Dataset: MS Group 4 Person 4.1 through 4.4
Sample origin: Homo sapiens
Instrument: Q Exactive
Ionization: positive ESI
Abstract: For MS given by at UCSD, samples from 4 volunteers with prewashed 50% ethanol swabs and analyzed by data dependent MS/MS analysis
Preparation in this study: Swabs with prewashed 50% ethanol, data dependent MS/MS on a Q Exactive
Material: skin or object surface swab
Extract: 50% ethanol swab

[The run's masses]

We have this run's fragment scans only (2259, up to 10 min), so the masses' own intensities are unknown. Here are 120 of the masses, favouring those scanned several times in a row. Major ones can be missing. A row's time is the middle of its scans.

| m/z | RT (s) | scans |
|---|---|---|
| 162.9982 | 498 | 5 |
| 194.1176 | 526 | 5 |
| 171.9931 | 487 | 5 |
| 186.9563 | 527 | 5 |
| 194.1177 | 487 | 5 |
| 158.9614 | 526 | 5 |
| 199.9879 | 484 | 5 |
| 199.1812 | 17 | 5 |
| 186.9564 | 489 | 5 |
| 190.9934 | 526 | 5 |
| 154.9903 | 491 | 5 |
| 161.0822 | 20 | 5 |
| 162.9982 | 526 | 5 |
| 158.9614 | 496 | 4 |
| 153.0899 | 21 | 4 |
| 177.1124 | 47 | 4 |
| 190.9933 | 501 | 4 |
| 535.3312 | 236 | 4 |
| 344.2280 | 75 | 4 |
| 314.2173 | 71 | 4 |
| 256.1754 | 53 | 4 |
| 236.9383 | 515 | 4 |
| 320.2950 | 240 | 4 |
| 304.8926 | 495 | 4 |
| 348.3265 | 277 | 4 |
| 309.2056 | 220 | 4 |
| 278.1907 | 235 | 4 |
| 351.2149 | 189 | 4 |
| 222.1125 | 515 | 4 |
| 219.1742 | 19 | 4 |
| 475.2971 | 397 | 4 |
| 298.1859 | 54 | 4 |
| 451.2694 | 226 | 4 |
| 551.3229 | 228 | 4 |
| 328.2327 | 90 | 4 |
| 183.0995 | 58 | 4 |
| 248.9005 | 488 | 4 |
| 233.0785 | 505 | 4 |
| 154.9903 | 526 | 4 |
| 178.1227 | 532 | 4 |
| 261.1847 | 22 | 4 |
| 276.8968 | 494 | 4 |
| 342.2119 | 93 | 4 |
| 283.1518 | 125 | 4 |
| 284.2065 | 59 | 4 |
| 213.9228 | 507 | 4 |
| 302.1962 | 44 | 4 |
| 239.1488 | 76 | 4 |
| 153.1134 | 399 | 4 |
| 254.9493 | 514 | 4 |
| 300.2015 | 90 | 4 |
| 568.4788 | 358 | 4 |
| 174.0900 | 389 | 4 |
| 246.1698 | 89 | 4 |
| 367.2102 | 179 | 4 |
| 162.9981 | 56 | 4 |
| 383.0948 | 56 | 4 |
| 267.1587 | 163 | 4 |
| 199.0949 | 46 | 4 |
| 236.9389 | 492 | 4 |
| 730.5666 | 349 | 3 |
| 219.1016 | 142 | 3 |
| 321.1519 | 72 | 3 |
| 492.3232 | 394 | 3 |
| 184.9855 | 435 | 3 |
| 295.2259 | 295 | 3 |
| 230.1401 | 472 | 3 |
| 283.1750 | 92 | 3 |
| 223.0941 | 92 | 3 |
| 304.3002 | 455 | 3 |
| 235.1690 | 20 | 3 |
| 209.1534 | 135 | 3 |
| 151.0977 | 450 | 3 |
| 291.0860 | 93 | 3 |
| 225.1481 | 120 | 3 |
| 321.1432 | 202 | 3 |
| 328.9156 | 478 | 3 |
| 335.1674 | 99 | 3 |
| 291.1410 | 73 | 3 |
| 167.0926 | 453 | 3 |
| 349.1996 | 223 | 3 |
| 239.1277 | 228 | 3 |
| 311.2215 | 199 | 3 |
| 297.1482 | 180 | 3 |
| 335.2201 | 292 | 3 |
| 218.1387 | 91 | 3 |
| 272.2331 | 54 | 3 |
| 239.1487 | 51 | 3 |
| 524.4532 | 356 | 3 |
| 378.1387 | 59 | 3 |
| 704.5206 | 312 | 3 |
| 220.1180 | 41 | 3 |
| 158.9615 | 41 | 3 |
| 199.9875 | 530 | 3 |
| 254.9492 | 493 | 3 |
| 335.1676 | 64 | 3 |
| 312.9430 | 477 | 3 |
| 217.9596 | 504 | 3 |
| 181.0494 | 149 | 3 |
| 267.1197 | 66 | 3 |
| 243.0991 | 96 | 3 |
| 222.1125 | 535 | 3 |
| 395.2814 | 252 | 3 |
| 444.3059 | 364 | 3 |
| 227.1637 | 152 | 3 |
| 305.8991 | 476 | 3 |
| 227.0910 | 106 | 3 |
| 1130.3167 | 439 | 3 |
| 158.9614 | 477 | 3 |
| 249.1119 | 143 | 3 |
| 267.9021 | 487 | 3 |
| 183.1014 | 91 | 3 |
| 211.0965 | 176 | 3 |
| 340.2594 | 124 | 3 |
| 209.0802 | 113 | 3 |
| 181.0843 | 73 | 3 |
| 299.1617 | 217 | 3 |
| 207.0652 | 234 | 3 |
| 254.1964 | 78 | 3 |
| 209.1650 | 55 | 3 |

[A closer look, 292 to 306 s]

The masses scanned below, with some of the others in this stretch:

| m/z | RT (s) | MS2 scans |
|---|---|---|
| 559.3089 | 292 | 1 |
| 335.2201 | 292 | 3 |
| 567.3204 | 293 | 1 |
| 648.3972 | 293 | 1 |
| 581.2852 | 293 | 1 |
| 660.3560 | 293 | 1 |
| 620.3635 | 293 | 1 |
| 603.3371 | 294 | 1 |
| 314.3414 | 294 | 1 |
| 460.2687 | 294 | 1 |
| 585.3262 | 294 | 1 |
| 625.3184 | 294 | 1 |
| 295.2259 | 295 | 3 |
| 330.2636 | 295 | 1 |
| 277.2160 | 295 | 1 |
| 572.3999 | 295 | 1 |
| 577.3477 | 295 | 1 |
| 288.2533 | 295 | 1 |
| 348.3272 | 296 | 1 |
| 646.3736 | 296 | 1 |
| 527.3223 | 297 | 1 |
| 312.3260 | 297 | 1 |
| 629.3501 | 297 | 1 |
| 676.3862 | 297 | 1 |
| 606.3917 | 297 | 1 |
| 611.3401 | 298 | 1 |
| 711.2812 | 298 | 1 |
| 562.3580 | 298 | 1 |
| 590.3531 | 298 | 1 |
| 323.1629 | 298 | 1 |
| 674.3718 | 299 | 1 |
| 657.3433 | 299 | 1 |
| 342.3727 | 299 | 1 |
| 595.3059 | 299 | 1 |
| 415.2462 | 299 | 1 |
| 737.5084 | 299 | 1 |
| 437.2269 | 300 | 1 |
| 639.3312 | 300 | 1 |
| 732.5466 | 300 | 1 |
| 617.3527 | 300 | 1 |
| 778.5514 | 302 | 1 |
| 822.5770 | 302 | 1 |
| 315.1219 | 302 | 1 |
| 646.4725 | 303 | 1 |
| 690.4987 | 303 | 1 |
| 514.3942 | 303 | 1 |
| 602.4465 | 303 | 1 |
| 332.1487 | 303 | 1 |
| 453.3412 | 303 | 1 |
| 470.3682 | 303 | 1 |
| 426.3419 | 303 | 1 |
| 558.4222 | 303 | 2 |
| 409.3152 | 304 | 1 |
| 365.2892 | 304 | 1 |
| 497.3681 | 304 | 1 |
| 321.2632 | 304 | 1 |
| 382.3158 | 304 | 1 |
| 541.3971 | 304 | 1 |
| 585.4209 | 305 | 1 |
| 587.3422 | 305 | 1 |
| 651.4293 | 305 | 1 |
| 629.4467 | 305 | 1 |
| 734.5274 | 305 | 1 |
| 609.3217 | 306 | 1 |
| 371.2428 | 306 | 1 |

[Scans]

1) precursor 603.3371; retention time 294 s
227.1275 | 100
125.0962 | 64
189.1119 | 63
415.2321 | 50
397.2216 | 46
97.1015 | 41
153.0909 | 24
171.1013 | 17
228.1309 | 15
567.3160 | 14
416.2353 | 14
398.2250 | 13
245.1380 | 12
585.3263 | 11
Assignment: Ion formula probably C30H51O12+.
Assigned peaks: 97.1015 = C7H13+; 125.0962 = C8H13O+; 153.0909 = C9H13O2+; 171.1013 = C9H15O3+; 189.1119 = C9H17O4+; 227.1275 = C12H19O4+; 245.1380 = C12H21O5+; 397.2216 = C21H33O7+; 415.2321 = C21H35O8+ loss of C9H16O4; 567.3160 = C30H47O10+ loss of 2 H2O; 585.3263 = C30H49O11+ loss of H2O

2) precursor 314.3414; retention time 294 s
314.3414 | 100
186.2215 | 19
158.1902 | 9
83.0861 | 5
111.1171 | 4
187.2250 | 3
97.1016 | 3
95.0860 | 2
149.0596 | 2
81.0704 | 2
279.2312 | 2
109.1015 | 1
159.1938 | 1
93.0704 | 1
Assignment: Ion formula probably C20H44NO+. (p = 0.82).
Assigned peaks: 81.0704 = C6H9+; 83.0861 = C6H11+; 95.0860 = C7H11+; 97.1016 = C7H13+; 109.1015 = C8H13+; 111.1171 = C8H15+; 158.1902 = C10H24N+ loss of C10H20O; 186.2215 = C12H28N+ loss of C8H16O; 314.3414 = precursor

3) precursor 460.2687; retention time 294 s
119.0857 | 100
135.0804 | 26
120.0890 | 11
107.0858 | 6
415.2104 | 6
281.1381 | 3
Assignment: Candidate ion formulas, none certain: C26H38NO6+ 0.65. If C26H38NO6+: fragments: 415.2104 C24H31O6+, 135.0804 C9H11O+, 119.0857 C9H11+, 107.0858 C8H11+. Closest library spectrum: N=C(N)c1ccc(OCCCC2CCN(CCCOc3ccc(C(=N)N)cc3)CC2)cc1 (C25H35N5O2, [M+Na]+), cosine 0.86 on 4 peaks; too weak to name it.

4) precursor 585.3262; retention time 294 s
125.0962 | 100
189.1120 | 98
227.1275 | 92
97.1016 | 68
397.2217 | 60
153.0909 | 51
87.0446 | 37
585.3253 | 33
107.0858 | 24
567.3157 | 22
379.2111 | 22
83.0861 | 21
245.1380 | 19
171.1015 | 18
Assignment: Ion formula probably C30H49O11+.
Assigned peaks: 83.0861 = C6H11+; 87.0446 = C4H7O2+; 97.1016 = C7H13+; 107.0858 = C8H11+; 125.0962 = C8H13O+; 153.0909 = C9H13O2+; 171.1015 = C9H15O3+; 189.1120 = C9H17O4+; 227.1275 = C12H19O4+; 245.1380 = C12H21O5+; 379.2111 = C21H31O6+; 397.2217 = C21H33O7+ loss of C9H16O4; 567.3157 = C30H47O10+ loss of H2O; 585.3253 = precursor

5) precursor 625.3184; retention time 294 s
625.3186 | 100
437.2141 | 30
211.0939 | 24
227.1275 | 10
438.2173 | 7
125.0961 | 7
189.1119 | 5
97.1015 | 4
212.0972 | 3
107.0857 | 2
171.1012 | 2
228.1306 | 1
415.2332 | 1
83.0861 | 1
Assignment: Ion formula probably C30H50NaO12+.
Assigned peaks: 97.1015 = C7H13+; 107.0857 = C8H11+; 125.0961 = C8H13O+; 171.1012 = C9H15O3+; 189.1119 = C9H17O4+; 211.0939 = C9H16NaO4+; 227.1275 = C12H19O4+; 415.2332 = C21H35O8+; 437.2141 = C21H34NaO8+ loss of C9H16O4; 625.3186 = precursor

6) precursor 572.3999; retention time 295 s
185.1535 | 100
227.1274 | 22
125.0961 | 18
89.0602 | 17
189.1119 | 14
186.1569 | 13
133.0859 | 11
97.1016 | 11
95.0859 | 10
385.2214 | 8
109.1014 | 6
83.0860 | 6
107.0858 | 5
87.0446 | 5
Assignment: [M+NH4]+ of C27H54O11, probably CCCCCCCCC(=O)OCCOCCOCCOCCOCCOCCOCCOCCOCCO. (p = 0.72).
Assigned peaks: 83.0860 = C6H11+; 87.0446 = C4H7O2+; 89.0602 = C4H9O2+; 95.0859 = C7H11+; 97.1016 = C7H13+; 107.0858 = C8H11+; 109.1014 = C8H13+; 125.0961 = C8H13O+; 185.1535 = C11H21O2+; 189.1119 = C9H17O4+; 227.1274 = C12H19O4+
Candidates for C27H54O11 [M+NH4]+, with the chance of each: CCCCCCCCC(=O)OCCOCCOCCOCCOCCOCCOCCOCCOCCO: 0.72; not listed: 0.28

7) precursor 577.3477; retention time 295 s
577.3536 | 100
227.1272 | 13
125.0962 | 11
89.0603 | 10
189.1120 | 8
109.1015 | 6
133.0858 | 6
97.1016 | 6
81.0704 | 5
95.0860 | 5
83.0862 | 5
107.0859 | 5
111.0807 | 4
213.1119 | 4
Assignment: Small ions: 125.0962 C8H13O+, 111.0807 C7H11O+, 109.1015 C8H13+, 107.0859 C8H11+, 97.1016 C7H13+, 95.0860 C7H11+, 89.0603 C4H9O2+, 83.0862 C6H11+, 81.0704 C6H9+. Commonly read as 89.0603 (polyethylene glycol unit), though other structures fit. Candidate ion formulas, none certain: C31H49N2O8+ 0.35.

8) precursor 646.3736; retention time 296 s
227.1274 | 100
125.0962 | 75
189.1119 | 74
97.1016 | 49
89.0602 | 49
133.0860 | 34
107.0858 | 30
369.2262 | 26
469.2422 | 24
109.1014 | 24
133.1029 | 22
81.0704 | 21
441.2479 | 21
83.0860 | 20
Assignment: Small ions: 125.0962 C8H13O+, 109.1014 C8H13+, 107.0858 C8H11+, 97.1016 C7H13+, 89.0602 C4H9O2+, 83.0860 C6H11+, 81.0704 C6H9+. Commonly read as 89.0602 (polyethylene glycol unit), though other structures fit.

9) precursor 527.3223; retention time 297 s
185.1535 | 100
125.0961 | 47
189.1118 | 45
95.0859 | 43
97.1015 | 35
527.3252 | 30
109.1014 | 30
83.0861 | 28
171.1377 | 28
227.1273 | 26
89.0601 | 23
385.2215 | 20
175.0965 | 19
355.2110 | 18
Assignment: Candidate ion formulas, none certain: C28H47O9+ 0.75. If C28H47O9+: peaks explained: 385.2215 C20H33O7+, 355.2110 C19H31O6+, 227.1273 C12H19O4+, 189.1118 C9H17O4+, 185.1535 C11H21O2+, 175.0965 C8H15O4+, 171.1377 C10H19O2+, 125.0961 C8H13O+, 109.1014 C8H13+, 97.1015 C7H13+, 95.0859 C7H11+, 89.0601 C4H9O2+, 83.0861 C6H11+.

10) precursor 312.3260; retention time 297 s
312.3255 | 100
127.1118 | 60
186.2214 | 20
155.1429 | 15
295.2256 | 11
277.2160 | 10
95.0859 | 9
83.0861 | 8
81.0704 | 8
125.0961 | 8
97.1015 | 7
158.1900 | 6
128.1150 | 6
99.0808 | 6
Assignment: Ion formula probably C20H42NO+. May be an in-source fragment. (p = 0.76).
Assigned peaks: 81.0704 = C6H9+; 83.0861 = C6H11+; 95.0859 = C7H11+; 97.1015 = C7H13+; 99.0808 = C6H11O+; 125.0961 = C8H13O+; 127.1118 = C8H15O+ loss of C12H27N; 155.1429 = C10H19O+ loss of C10H23N; 158.1900 = C10H24N+ loss of C10H18O; 186.2214 = C12H28N+ loss of C8H14O; 312.3255 = precursor

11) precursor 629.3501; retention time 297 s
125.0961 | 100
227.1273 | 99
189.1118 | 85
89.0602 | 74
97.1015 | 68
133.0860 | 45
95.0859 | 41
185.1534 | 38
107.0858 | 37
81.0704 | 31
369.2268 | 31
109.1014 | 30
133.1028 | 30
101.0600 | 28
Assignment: Small ions: 125.0961 C8H13O+, 109.1014 C8H13+, 107.0858 C8H11+, 101.0600 C5H9O2+, 97.1015 C7H13+, 95.0859 C7H11+, 89.0602 C4H9O2+, 81.0704 C6H9+. Commonly read as 89.0602 (polyethylene glycol unit), though other structures fit.

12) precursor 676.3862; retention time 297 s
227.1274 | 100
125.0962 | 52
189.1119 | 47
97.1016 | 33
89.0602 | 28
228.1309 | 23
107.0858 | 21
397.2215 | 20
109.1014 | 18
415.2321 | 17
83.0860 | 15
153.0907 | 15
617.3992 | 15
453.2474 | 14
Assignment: Small ions: 125.0962 C8H13O+, 109.1014 C8H13+, 107.0858 C8H11+, 97.1016 C7H13+, 89.0602 C4H9O2+, 83.0860 C6H11+. Commonly read as 89.0602 (polyethylene glycol unit), though other structures fit.

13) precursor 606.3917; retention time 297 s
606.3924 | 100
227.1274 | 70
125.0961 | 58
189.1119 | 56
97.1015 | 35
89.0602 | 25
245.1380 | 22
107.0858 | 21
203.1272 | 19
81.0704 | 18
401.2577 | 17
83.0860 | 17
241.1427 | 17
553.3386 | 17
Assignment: Small ions: 125.0961 C8H13O+, 107.0858 C8H11+, 97.1015 C7H13+, 89.0602 C4H9O2+, 83.0860 C6H11+, 81.0704 C6H9+. Commonly read as 89.0602 (polyethylene glycol unit), though other structures fit.

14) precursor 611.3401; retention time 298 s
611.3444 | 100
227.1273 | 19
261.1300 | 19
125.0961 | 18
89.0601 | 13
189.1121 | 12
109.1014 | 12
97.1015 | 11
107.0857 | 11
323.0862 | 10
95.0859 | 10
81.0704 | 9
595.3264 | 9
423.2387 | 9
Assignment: Ion formula probably C30H52NaO11+. This ion alone may not settle the call. (p = 0.69).
Assigned peaks: 81.0704 = C6H9+; 89.0601 = C4H9O2+; 95.0859 = C7H11+; 97.1015 = C7H13+; 107.0857 = C8H11+; 109.1014 = C8H13+; 125.0961 = C8H13O+; 189.1121 = C9H17O4+; 227.1273 = C12H19O4+; 261.1300 = C10H22NaO6+; 423.2387 = C23H35O7+; 611.3444 = precursor

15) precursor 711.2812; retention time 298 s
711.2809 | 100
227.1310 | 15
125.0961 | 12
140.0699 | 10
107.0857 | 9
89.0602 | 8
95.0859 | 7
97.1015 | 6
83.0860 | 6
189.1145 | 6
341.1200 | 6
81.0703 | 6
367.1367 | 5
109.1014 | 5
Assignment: Small ions: 125.0961 C8H13O+, 109.1014 C8H13+, 107.0857 C8H11+, 97.1015 C7H13+, 95.0859 C7H11+, 89.0602 C4H9O2+, 83.0860 C6H11+, 81.0703 C6H9+. Commonly read as 89.0602 (polyethylene glycol unit), though other structures fit.

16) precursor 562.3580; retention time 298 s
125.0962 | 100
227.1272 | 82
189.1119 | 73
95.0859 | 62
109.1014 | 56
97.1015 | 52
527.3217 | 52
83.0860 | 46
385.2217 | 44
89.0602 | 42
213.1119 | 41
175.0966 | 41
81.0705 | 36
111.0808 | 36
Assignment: Ion formula probably C28H52NO10+.
Assigned peaks: 81.0705 = C6H9+; 83.0860 = C6H11+; 89.0602 = C4H9O2+; 95.0859 = C7H11+; 97.1015 = C7H13+; 109.1014 = C8H13+; 111.0808 = C7H11O+; 125.0962 = C8H13O+; 175.0966 = C8H15O4+; 189.1119 = C9H17O4+; 213.1119 = C11H17O4+; 227.1272 = C12H19O4+; 385.2217 = C20H33O7+ loss of C8H19NO3; 527.3217 = C28H47O9+ loss of H2O + NH3

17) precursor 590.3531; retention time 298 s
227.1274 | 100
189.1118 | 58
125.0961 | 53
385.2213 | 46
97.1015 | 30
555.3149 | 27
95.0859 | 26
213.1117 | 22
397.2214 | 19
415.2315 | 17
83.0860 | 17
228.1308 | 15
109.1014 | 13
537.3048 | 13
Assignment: Precursor loses H2O + NH3 to 555.3149. Candidate ion formulas, none certain: C29H52NO11+ 0.71. If C29H52NO11+: assigned ions: 555.3149 C29H47O10+, 537.3048 C29H45O9+, 415.2315 C21H35O8+, 397.2214 C21H33O7+, 385.2213 C20H33O7+, 227.1274 C12H19O4+, 213.1117 C11H17O4+, 189.1118 C9H17O4+, 125.0961 C8H13O+, 109.1014 C8H13+, 97.1015 C7H13+, 95.0859 C7H11+, 83.0860 C6H11+.

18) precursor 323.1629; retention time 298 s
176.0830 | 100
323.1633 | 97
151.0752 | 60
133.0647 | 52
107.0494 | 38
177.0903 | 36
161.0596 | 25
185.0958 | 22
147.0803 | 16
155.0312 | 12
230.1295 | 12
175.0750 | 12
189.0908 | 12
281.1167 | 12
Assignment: Precursor loses C3H6 to 281.1167. Candidate ion formulas, none certain: C21H23O3+ 0.58. If C21H23O3+: assigned ions: 281.1167 C18H17O3+, 189.0908 C12H13O2+, 185.0958 C13H13O+, 177.0903 C11H13O2+, 175.0750 C11H11O2+, 161.0596 C10H9O2+, 151.0752 C9H11O2+, 147.0803 C10H11O+, 133.0647 C9H9O+, 107.0494 C7H7O+.

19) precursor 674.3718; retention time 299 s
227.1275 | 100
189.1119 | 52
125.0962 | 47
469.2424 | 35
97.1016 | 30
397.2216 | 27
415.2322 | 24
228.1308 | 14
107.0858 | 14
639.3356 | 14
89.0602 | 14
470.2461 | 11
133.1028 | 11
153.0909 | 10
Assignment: Precursor loses H2O + NH3 to 639.3356. Small ions: 125.0962 C8H13O+, 107.0858 C8H11+, 97.1016 C7H13+, 89.0602 C4H9O2+.

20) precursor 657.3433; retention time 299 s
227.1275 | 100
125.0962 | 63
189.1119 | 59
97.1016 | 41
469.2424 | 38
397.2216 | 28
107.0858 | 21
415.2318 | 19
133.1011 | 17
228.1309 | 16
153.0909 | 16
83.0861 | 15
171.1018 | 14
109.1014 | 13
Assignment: Small ions: 171.1018 C9H15O3+, 125.0962 C8H13O+, 109.1014 C8H13+, 107.0858 C8H11+, 97.1016 C7H13+, 83.0861 C6H11+.

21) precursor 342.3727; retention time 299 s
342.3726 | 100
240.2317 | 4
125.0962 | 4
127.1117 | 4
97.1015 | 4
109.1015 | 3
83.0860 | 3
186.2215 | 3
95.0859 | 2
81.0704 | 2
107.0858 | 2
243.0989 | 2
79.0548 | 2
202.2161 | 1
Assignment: Ion formula probably C22H48NO+.

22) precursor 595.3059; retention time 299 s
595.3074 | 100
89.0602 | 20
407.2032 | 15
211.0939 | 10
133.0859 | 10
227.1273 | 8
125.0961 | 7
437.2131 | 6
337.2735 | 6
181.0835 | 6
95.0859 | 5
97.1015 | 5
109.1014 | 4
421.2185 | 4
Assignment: Small ions: 125.0961 C8H13O+, 109.1014 C8H13+, 97.1015 C7H13+, 95.0859 C7H11+, 89.0602 C4H9O2+. Commonly read as 89.0602 (polyethylene glycol unit), though other structures fit.

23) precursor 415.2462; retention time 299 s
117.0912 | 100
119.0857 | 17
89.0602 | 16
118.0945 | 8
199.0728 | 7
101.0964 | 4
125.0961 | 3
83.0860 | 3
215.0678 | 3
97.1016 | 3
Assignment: Ion C18H40O8P+, likely [M+H]+ of C18H39O8P; structure open. (p = 0.92). Class: Organic phosphoric acids and derivatives. This ion alone may not settle the call.
Assigned peaks: 89.0602 = C4H9O2+; 117.0912 = C6H13O2+; 119.0857 = C9H11+; 199.0728 = C6H16O5P+

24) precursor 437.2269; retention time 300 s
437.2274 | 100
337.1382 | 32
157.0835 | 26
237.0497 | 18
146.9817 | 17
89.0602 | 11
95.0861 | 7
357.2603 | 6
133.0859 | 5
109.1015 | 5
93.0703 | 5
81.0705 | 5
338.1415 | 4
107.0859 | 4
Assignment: Elutes with scan 23, and together they fit one molecule, C18H39O8P, as [M+H]+ there and [M+Na]+ here. That would make the ion C18H39NaO8P+.
Assigned peaks: 81.0705 = C6H9+; 89.0602 = C4H9O2+; 93.0703 = C7H9+; 95.0861 = C7H11+; 107.0859 = C8H11+; 109.1015 = C8H13+; 146.9817 = C2H5NaO4P+; 157.0835 = C6H14NaO3+; 237.0497 = C6H15NaO6P+; 337.1382 = C12H27NaO7P+ loss of C6H12O; 357.2603 = C18H38NaO5+ loss of HPO3; 437.2274 = precursor
Candidates for C18H39O8P [M+Na]+, with the chance of each: bis(2-butoxyethyl) 2-(3-hydroxybutoxy)ethyl phosphate, CCCCOCCOP(=O)(OCCOCCCC)OCCOCCC(C)O: 0.05; bis(2-butoxyethyl) 2-(4-hydroxybutoxy)ethyl phosphate, CCCCOCCOP(=O)(OCCOCCCC)OCCOCCCCO: 0.05; not listed: 0.90

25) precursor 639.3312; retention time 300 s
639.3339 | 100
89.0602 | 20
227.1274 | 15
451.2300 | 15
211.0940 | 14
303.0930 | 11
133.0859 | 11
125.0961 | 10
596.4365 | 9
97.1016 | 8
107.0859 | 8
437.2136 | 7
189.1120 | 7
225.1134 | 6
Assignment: Ion formula probably C31H52NaO12+.
Assigned peaks: 89.0602 = C4H9O2+; 97.1016 = C7H13+; 107.0859 = C8H11+; 125.0961 = C8H13O+; 189.1120 = C9H17O4+; 211.0940 = C9H16NaO4+; 225.1134 = C12H17O4+; 227.1274 = C12H19O4+; 303.0930 = C9H19O11+; 437.2136 = C21H34NaO8+; 451.2300 = C22H36NaO8+ loss of C9H16O4; 639.3339 = precursor

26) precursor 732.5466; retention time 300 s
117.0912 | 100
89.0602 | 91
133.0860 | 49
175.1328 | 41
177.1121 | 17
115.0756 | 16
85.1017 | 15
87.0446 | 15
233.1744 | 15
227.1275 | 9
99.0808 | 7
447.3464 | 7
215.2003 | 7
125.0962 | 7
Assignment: [M+NH4]+ of C36H74O13; best candidate, uncertain: PPG (12), CC(O)COC(C)COC(C)COC(C)COC(C)COC(C)COC(C)COC(C)COC(C)COC(C)COC(C)COC(C)CO. (p = 0.67). Class: Organooxygen compounds.
Assigned peaks: 85.1017 = C6H13+; 87.0446 = C4H7O2+; 89.0602 = C4H9O2+; 99.0808 = C6H11O+; 115.0756 = C6H11O2+; 117.0912 = C6H13O2+; 125.0962 = C8H13O+; 175.1328 = C9H19O3+; 177.1121 = C8H17O4+; 215.2003 = C13H27O2+; 227.1275 = C12H19O4+; 233.1744 = C12H25O4+
Candidates for C36H74O13 [M+NH4]+, with the chance of each: PPG (12), CC(O)COC(C)COC(C)COC(C)COC(C)COC(C)COC(C)COC(C)COC(C)COC(C)COC(C)COC(C)CO: 0.67; OCCCOCCCOCCCOCCCOCCCOCCCOCCCOCCCOCCCOCCCOCCCOCCCO: 0.05; not listed: 0.28

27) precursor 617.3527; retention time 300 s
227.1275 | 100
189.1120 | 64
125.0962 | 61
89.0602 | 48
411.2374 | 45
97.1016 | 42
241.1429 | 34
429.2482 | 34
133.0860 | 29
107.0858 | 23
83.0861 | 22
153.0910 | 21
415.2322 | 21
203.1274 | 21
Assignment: Ion formula probably C31H53O12+.
Assigned peaks: 83.0861 = C6H11+; 89.0602 = C4H9O2+; 97.1016 = C7H13+; 107.0858 = C8H11+; 125.0962 = C8H13O+; 153.0910 = C9H13O2+; 189.1120 = C9H17O4+; 203.1274 = C10H19O4+; 227.1275 = C12H19O4+; 241.1429 = C13H21O4+; 411.2374 = C22H35O7+; 415.2322 = C21H35O8+; 429.2482 = C22H37O8+ loss of C9H16O4

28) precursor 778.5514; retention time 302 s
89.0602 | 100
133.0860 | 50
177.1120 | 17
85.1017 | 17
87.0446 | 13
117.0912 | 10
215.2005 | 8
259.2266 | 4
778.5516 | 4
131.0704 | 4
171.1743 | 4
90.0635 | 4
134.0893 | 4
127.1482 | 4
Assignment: [M+NH4]+ of C37H76O15; a weak lead is CCCCCCCCCOCCOCCOCCOCCOCCOCCOCCOCCOCCOCCOCCOCCOCCOCCO or something close to it. (p = 0.51).
Assigned peaks: 85.1017 = C6H13+; 87.0446 = C4H7O2+; 89.0602 = C4H9O2+; 117.0912 = C6H13O2+; 131.0704 = C6H11O3+; 177.1120 = C8H17O4+; 215.2005 = C13H27O2+; 259.2266 = C15H31O3+; 778.5516 = precursor
Candidates for C37H76O15 [M+NH4]+, with the chance of each: CCCCCCCCCOCCOCCOCCOCCOCCOCCOCCOCCOCCOCCOCCOCCOCCOCCO: 0.38; not listed: 0.62

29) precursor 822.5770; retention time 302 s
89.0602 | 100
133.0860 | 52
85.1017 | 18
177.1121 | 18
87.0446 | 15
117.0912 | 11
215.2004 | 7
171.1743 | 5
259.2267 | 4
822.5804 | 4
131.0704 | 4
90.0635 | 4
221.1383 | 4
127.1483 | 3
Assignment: [M+NH4]+ of C39H80O16; a weak lead is CCCCCCCCCOCCOCCOCCOCCOCCOCCOCCOCCOCCOCCOCCOCCOCCOCCOCCO or something close to it. (p = 0.50). Class: Organooxygen compounds.
Assigned peaks: 85.1017 = C6H13+; 87.0446 = C4H7O2+; 89.0602 = C4H9O2+; 117.0912 = C6H13O2+; 131.0704 = C6H11O3+; 171.1743 = C11H23O+; 177.1121 = C8H17O4+; 215.2004 = C13H27O2+; 259.2267 = C15H31O3+; 822.5804 = precursor
Candidates for C39H80O16 [M+NH4]+, with the chance of each: CCCCCCCCCOCCOCCOCCOCCOCCOCCOCCOCCOCCOCCOCCOCCOCCOCCOCCO: 0.34; CCCCCCC(C)COCCOCCOCCOCCOCCOCCOCCOCCOCCOCCOCCOCCOCCOCCOCCO (in silico): 0.03; not listed: 0.63

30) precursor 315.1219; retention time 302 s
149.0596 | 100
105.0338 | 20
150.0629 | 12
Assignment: [M+H]+ of C18H18O5; best candidate, uncertain: Diethylene glycol dibenzoate, O=C(OCCOCCOC(=O)c1ccccc1)c1ccccc1. (p = 0.54).
Assigned peaks: 105.0338 = C7H5O+; 149.0596 = C9H9O2+ loss of C9H10O3
Candidates for C18H18O5 [M+H]+, with the chance of each: Diethylene glycol dibenzoate, O=C(OCCOCCOC(=O)c1ccccc1)c1ccccc1: 0.54; not listed: 0.46

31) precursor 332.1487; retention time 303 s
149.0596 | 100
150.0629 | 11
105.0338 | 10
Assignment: Elutes with scan 30, and together they fit one molecule, C18H18O5, as [M+H]+ there and [M+NH4]+ here. C18H18O5, seen as [M+NH4]+; assigned to Diethylene glycol dibenzoate, O=C(OCCOCCOC(=O)c1ccccc1)c1ccccc1. (p = 0.97). Class: Benzene and substituted derivatives.
Assigned peaks: 105.0338 = C7H5O+ benzoyl; 149.0596 = C9H9O2+ loss of C9H13NO3
Candidates for C18H18O5 [M+NH4]+, with the chance of each: Diethylene glycol dibenzoate, O=C(OCCOCCOC(=O)c1ccccc1)c1ccccc1: 0.97; not listed: 0.03

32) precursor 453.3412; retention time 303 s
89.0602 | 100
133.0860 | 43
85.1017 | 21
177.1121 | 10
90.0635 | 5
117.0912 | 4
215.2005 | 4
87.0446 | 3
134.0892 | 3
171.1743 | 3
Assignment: Ion formula C23H49O8+; adduct and structure open. (p = 0.98). Class: Organooxygen compounds.
Assigned peaks: 85.1017 = C6H13+; 89.0602 = C4H9O2+; 177.1121 = C8H17O4+

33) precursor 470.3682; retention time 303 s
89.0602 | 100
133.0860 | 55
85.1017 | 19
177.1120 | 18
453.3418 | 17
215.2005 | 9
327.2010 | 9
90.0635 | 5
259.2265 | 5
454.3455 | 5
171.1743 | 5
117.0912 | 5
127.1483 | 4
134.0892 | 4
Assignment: [M+NH4]+ of C23H48O8; best candidate, uncertain: CCCCCCCCCOCCOCCOCCOCCOCCOCCOCCO. (p = 0.62). Class: Organooxygen compounds.
Assigned peaks: 85.1017 = C6H13+; 89.0602 = C4H9O2+; 117.0912 = C6H13O2+; 127.1483 = C9H19+; 171.1743 = C11H23O+; 177.1120 = C8H17O4+; 215.2005 = C13H27O2+; 327.2010 = C14H31O8+ loss of C9H21N; 453.3418 = C23H49O8+ loss of NH3
Candidates for C23H48O8 [M+NH4]+, with the chance of each: CCCCCCCCCOCCOCCOCCOCCOCCOCCOCCO: 0.62; not listed: 0.38

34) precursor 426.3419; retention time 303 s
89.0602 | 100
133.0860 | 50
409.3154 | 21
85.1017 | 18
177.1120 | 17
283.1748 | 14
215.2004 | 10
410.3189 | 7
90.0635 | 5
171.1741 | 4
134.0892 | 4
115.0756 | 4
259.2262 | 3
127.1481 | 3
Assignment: [M+NH4]+ of C21H44O7; best candidate, uncertain: CCCCCCCCCOCCOCCOCCOCCOCCOCCO. (p = 0.66). Class: Organooxygen compounds.
Assigned peaks: 85.1017 = C6H13+; 89.0602 = C4H9O2+; 171.1741 = C11H23O+; 177.1120 = C8H17O4+; 215.2004 = C13H27O2+; 283.1748 = C12H27O7+ loss of C9H21N; 409.3154 = C21H45O7+ loss of NH3
Candidates for C21H44O7 [M+NH4]+, with the chance of each: CCCCCCCCCOCCOCCOCCOCCOCCOCCO: 0.66; not listed: 0.34

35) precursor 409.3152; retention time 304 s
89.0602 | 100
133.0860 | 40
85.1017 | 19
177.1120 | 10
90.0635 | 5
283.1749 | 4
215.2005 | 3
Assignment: Comes out with scan 34, and together they fit one molecule, C21H44O7, as [M+NH4]+ there and [M+H]+ here. The ion is then C21H45O7+.
Assigned peaks: 85.1017 = C6H13+; 89.0602 = C4H9O2+; 177.1120 = C8H17O4+; 283.1749 = C12H27O7+ loss of C9H18
Candidates for C21H44O7 [M+H]+, with the chance of each: CCCCCCCCCOCCOCCOCCOCCOCCOCCO: 0.49; not listed: 0.51

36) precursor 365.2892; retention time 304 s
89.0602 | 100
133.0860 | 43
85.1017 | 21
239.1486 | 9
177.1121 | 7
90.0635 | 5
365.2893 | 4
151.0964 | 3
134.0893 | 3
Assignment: Ion formula C19H41O6+; adduct and structure open. (p = 1.00). Class: Organooxygen compounds.
Assigned peaks: 85.1017 = C6H13+; 89.0602 = C4H9O2+; 177.1121 = C8H17O4+ loss of C11H24O2; 239.1486 = C10H23O6+ loss of C9H18; 365.2893 = precursor

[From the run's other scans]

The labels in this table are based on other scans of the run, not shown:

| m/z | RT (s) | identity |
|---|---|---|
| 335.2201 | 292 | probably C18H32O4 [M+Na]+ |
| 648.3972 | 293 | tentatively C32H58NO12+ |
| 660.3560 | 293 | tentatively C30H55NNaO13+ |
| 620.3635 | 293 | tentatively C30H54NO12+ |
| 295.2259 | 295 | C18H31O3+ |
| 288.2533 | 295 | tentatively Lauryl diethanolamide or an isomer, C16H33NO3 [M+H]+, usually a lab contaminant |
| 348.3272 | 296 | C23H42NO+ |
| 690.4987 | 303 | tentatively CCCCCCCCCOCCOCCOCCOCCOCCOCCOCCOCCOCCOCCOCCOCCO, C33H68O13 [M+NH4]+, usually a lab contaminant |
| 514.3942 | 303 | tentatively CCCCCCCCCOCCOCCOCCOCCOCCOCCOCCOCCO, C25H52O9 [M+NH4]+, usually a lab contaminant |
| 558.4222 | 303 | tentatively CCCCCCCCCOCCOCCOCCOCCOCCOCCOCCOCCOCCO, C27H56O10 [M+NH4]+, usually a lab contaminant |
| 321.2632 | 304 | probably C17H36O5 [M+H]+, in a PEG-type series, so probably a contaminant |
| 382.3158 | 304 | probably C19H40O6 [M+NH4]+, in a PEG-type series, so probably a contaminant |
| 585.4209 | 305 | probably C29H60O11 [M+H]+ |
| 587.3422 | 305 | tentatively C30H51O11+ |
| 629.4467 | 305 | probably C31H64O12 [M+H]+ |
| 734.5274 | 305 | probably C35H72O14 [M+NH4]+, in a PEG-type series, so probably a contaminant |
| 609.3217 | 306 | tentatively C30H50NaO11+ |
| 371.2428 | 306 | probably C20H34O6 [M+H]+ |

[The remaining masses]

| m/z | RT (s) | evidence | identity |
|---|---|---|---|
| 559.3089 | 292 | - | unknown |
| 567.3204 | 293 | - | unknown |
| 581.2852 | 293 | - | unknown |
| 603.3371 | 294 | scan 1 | tentatively C30H51O12+ |
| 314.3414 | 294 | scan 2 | tentatively C20H44NO+ |
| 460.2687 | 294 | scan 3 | unknown |
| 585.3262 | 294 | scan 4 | tentatively C30H49O11+ |
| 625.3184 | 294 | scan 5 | tentatively C30H50NaO12+ |
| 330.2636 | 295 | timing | probably [M+NH4]+ of the molecule that gives 335.2201 (C18H32O4) |
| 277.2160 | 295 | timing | probably [M+H-2H2O]+ of the molecule that gives 335.2201 (C18H32O4) |
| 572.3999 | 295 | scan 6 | likely CCCCCCCCC(=O)OCCOCCOCCOCCOCCOCCOCCOCCOCCO, C27H54O11 [M+NH4]+, usually a lab contaminant |
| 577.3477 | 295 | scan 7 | unknown |
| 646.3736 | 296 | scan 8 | unknown |
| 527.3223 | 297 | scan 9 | unknown |
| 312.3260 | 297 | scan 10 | tentatively C20H42NO+ |
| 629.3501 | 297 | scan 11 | unknown |
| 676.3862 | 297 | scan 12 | unknown |
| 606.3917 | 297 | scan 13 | unknown |
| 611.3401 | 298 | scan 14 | tentatively C30H52NaO11+ |
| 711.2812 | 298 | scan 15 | unknown |
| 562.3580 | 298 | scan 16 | tentatively C28H52NO10+ |
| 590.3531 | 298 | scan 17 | unknown |
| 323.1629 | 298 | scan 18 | unknown |
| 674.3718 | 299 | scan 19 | unknown |
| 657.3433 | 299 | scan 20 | unknown |
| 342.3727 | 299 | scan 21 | tentatively C22H48NO+ |
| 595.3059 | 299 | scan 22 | unknown |
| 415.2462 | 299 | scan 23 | probably C18H39O8P [M+H]+ |
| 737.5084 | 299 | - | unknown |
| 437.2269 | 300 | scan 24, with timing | probably [M+Na]+ of the molecule that gives 415.2462 (C18H39O8P) |
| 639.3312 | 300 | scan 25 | tentatively C31H52NaO12+ |
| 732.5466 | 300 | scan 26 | tentatively PPG (12), C36H74O13 [M+NH4]+, usually a lab contaminant |
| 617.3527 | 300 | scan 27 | tentatively C31H53O12+ |
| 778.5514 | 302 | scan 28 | tentatively CCCCCCCCCOCCOCCOCCOCCOCCOCCOCCOCCOCCOCCOCCOCCOCCOCCO or an isomer, C37H76O15 [M+NH4]+, usually a lab contaminant |
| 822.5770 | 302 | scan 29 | tentatively CCCCCCCCCOCCOCCOCCOCCOCCOCCOCCOCCOCCOCCOCCOCCOCCOCCOCCO or an isomer, C39H80O16 [M+NH4]+, usually a lab contaminant |
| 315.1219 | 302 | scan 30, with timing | probably [M+H]+ of the molecule that gives 332.1487 (Diethylene glycol dibenzoate), usually a lab contaminant |
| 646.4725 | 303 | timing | probably [M+NH4]+ of the molecule that gives 629.4467 (C31H64O12) |
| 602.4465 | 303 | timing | probably [M+NH4]+ of the molecule that gives 585.4209 (C29H60O11) |
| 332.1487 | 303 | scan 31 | Diethylene glycol dibenzoate, C18H18O5 [M+NH4]+, usually a lab contaminant |
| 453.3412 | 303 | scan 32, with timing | probably [M+H]+ of the molecule that gives 470.3682 (tentatively CCCCCCCCCOCCOCCOCCOCCOCCOCCOCCO), usually a lab contaminant |
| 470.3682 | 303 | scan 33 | tentatively CCCCCCCCCOCCOCCOCCOCCOCCOCCOCCO, C23H48O8 [M+NH4]+, usually a lab contaminant |
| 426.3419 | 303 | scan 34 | tentatively CCCCCCCCCOCCOCCOCCOCCOCCOCCO, C21H44O7 [M+NH4]+, usually a lab contaminant |
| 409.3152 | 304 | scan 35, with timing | probably [M+H]+ of the molecule that gives 426.3419 (tentatively CCCCCCCCCOCCOCCOCCOCCOCCOCCO), usually a lab contaminant |
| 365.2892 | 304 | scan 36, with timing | probably [M+H]+ of the molecule that gives 382.3158 (C19H40O6), in a PEG-type series, so probably a contaminant |
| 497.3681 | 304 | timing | probably [M+H]+ of the molecule that gives 514.3942 (tentatively CCCCCCCCCOCCOCCOCCOCCOCCOCCOCCOCCO), usually a lab contaminant |
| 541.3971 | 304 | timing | probably [M+H]+ of the molecule that gives 558.4222 (tentatively CCCCCCCCCOCCOCCOCCOCCOCCOCCOCCOCCOCCO), usually a lab contaminant |
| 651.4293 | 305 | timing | probably [M+Na]+ of the molecule that gives 629.4467 (C31H64O12) |

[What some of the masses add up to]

- At 292 s, 3 masses probably come from one molecule, C18H32O4: 335.2201 [M+Na]+, 330.2636 [M+NH4]+ and 277.2160 [M+H-2H2O]+.
- At 299 s, 2 masses probably come from one molecule, C18H39O8P: 415.2462 [M+H]+ and 437.2269 [M+Na]+.
- At 303 s, 2 masses probably come from one molecule, tentatively CCCCCCCCCOCCOCCOCCOCCOCCOCCOCCOCCO (C25H52O9), usually a lab contaminant: 514.3942 [M+NH4]+ and 497.3681 [M+H]+.
- At 303 s, 2 masses probably come from one molecule, Diethylene glycol dibenzoate (C18H18O5), usually a lab contaminant: 332.1487 [M+NH4]+ and 315.1219 [M+H]+.
- At 303 s, 2 masses probably come from one molecule, tentatively CCCCCCCCCOCCOCCOCCOCCOCCOCCOCCO (C23H48O8), usually a lab contaminant: 470.3682 [M+NH4]+ and 453.3412 [M+H]+.
- At 303 s, 2 masses probably come from one molecule, tentatively CCCCCCCCCOCCOCCOCCOCCOCCOCCO (C21H44O7), usually a lab contaminant: 426.3419 [M+NH4]+ and 409.3152 [M+H]+.
- At 303 s, 2 masses probably come from one molecule, tentatively CCCCCCCCCOCCOCCOCCOCCOCCOCCOCCOCCOCCO (C27H56O10), usually a lab contaminant: 558.4222 [M+NH4]+ and 541.3971 [M+H]+.
- At 304 s, 2 masses probably come from one molecule, C19H40O6, in a PEG-type series, so probably a contaminant: 382.3158 [M+NH4]+ and 365.2892 [M+H]+.
- At 305 s, 2 masses probably come from one molecule, C29H60O11: 585.4209 [M+H]+ and 602.4465 [M+NH4]+.
- At 305 s, 3 masses probably come from one molecule, C31H64O12: 629.4467 [M+H]+, 651.4293 [M+Na]+ and 646.4725 [M+NH4]+.